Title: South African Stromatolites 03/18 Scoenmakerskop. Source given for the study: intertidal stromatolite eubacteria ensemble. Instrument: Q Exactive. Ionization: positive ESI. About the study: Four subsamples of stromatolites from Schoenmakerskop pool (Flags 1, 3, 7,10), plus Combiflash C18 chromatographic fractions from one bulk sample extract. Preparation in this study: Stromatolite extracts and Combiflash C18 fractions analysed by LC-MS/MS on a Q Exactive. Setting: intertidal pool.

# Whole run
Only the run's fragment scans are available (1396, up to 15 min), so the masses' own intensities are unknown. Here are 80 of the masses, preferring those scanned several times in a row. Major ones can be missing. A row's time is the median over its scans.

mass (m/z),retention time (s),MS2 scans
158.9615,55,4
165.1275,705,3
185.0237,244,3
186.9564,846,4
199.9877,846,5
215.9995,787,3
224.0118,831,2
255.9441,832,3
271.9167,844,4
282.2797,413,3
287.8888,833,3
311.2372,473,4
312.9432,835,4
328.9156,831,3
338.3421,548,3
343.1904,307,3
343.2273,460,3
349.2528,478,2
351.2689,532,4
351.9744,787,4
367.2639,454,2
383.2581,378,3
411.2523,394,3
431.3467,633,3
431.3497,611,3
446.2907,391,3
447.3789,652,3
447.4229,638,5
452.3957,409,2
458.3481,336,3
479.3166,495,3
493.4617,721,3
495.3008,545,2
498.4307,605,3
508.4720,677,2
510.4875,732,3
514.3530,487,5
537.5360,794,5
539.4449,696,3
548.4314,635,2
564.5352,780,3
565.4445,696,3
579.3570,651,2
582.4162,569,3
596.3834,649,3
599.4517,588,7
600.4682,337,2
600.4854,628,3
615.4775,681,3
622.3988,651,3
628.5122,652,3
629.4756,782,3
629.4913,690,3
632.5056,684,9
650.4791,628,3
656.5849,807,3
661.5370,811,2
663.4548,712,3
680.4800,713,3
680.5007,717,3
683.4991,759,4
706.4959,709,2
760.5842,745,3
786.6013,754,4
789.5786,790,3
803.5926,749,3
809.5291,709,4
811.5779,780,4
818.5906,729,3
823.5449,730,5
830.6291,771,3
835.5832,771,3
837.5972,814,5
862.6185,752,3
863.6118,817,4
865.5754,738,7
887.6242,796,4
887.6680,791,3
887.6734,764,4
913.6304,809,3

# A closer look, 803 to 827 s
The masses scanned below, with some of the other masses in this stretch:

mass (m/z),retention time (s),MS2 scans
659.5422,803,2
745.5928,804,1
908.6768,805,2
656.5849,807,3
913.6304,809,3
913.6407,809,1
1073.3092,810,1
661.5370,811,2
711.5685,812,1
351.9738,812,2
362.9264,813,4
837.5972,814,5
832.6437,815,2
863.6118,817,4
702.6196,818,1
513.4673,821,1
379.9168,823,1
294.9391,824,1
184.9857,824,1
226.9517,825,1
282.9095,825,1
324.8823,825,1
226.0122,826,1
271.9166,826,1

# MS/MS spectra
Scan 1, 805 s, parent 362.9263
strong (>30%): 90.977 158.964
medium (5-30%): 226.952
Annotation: Reads as salt cluster ion.

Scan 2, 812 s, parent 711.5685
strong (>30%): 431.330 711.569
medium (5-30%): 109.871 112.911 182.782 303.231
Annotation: Tentative formulas, best first: C42H80O6P+ 0.26. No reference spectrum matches.

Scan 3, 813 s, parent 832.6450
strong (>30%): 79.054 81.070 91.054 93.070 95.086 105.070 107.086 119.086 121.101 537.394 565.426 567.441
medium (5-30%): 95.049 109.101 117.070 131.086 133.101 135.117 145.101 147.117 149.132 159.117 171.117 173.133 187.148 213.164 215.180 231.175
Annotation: [M+NH4]+ of TG 50:10, C53H82O6 (rule-based lipid annotation).
Peaks: 79.054 C6H7+ | 81.070 C6H9+ | 91.054 C7H7+ | 93.070 C7H9+ | 95.049 C6H7O+ | 95.086 C7H11+ | 105.070 C8H9+ | 107.086 C8H11+ | 109.101 C8H13+ | 117.070 C9H9+ | 119.086 C9H11+ | 131.086 C10H11+ | 133.101 C10H13+ | 135.117 C10H15+ | 145.101 C11H13+ | 147.117 C11H15+ | 149.132 C11H17+ | 159.117 C12H15+ | 171.117 C13H15+ | 173.133 C13H17+ | 187.148 C14H19+ | 213.164 C16H21+ | 215.180 C16H23+ | 231.175 C16H23O+ | 537.394 C35H53O4+ | 565.426 C37H57O4+ | 567.441 C37H59O4+

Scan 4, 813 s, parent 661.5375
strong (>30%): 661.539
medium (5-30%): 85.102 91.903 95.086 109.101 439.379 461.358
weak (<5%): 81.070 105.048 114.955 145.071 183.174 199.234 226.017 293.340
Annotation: Tentative composition C39H74NaO6+.
Peaks: 81.070 C6H9+ | 85.102 C6H13+ | 95.086 C7H11+ | 109.101 C8H13+ | 183.174 C12H23O+ | 439.379 C27H51O4+ | 461.358 C27H50NaO4+ | 661.539 C39H74NaO6+ precursor

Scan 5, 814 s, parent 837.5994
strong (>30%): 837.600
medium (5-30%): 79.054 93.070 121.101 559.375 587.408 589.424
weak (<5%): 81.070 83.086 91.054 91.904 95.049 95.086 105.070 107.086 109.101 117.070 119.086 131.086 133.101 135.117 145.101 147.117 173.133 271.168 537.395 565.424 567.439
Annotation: Appears at about the same time as scan 3, and together they fit one molecule, C53H82O6, as [M+NH4]+ there and [M+Na]+ here. So this ion is probably C53H82NaO6+.
Peaks: 79.054 C6H7+ | 81.070 C6H9+ | 83.086 C6H11+ | 91.054 C7H7+ | 93.070 C7H9+ | 95.049 C6H7O+ | 95.086 C7H11+ | 105.070 C8H9+ | 107.086 C8H11+ | 109.101 C8H13+ | 117.070 C9H9+ | 119.086 C9H11+ | 131.086 C10H11+ | 133.101 C10H13+ | 135.117 C10H15+ | 145.101 C11H13+ | 147.117 C11H15+ | 173.133 C13H17+ | 271.168 C16H24NaO2+ | 537.395 C35H53O4+ | 559.375 C35H52NaO4+ | 837.600 C53H82NaO6+ precursor

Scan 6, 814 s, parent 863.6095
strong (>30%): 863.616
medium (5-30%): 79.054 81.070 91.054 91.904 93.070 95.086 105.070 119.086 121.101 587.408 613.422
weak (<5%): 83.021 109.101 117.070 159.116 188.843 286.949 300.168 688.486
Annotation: Small ions: 119.086 C9H11+, 117.070 C9H9+, 109.101 C8H13+, 105.070 C8H9+, 95.086 C7H11+, 93.070 C7H9+, 91.054 C7H7+, 81.070 C6H9+, 79.054 C6H7+. No confident formula. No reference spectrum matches.

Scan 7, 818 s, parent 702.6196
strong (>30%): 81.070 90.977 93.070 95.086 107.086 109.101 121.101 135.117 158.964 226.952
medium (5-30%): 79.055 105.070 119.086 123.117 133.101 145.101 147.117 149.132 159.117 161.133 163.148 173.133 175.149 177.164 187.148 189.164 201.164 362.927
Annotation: Small ions: 173.133 C13H17+, 163.148 C12H19+, 161.133 C12H17+, 159.117 C12H15+, 149.132 C11H17+, 147.117 C11H15+, 145.101 C11H13+, 135.117 C10H15+, 133.101 C10H13+, 123.117 C9H15+, 119.086 C9H11+, 109.101 C8H13+, 107.086 C8H11+, 105.070 C8H9+, 95.086 C7H11+, 93.070 C7H9+, 81.070 C6H9+, 79.055 C6H7+. No confident formula. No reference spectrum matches.

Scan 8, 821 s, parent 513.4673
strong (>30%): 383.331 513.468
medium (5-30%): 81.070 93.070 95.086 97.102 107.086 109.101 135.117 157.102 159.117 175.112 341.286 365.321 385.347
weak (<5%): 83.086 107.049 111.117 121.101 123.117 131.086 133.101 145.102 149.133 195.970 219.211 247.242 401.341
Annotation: Tentative composition C35H61O2+.
Peaks: 81.070 C6H9+ | 93.070 C7H9+ | 95.086 C7H11+ | 97.102 C7H13+ | 107.086 C8H11+ | 109.101 C8H13+ | 123.117 C9H15+ | 131.086 C10H11+ | 135.117 C10H15+ | 157.102 C12H13+ | 159.117 C12H15+ | 175.112 C12H15O+ | 219.211 C16H27+ | 341.286 C24H37O+ (C11H24O lost) | 383.331 C27H43O+ (C8H18O lost) | 385.347 C27H45O+ (C8H16O lost) | 513.468 C35H61O2+ precursor

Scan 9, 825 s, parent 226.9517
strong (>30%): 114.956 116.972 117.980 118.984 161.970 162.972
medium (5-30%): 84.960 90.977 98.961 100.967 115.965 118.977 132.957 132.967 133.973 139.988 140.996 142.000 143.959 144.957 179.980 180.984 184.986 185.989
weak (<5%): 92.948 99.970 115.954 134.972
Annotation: Reads as salt cluster ion.

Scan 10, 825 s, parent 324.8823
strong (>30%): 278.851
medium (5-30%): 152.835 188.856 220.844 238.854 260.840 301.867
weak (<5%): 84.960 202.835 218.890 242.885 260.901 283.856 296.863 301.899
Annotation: Reads as inorganic or metal-containing ion.

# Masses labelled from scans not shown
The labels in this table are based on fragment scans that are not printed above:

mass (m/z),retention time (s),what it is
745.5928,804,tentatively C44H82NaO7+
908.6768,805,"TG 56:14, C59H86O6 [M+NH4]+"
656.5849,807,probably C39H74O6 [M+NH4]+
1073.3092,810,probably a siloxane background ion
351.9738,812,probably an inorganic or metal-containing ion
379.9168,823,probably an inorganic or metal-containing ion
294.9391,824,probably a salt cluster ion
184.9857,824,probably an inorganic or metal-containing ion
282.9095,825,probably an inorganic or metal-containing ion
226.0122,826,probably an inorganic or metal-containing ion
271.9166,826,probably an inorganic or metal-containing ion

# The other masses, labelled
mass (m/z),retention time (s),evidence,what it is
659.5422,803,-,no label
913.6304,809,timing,probably [M+Na]+ of the molecule that gives 908.6768 (TG 56:14)
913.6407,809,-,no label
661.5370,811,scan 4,tentatively C39H74NaO6+
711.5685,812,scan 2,no label
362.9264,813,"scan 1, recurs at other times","probably a salt cluster ion (perhaps background, or a peak's tail)"
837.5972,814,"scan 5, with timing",probably [M+Na]+ of the molecule that gives 832.6437 (TG 50:10)
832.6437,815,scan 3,"TG 50:10, C53H82O6 [M+NH4]+"
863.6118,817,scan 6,no label
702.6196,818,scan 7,no label
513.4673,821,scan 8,tentatively C35H61O2+
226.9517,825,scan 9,probably a salt cluster ion
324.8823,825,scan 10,probably an inorganic or metal-containing ion

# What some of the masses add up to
- At 805 s, 2 masses probably come from one molecule, TG 56:14 (C59H86O6): 908.6768 [M+NH4]+ and 913.6304 [M+Na]+.
- At 815 s, 2 masses probably come from one molecule, TG 50:10 (C53H82O6): 832.6437 [M+NH4]+ and 837.5972 [M+Na]+.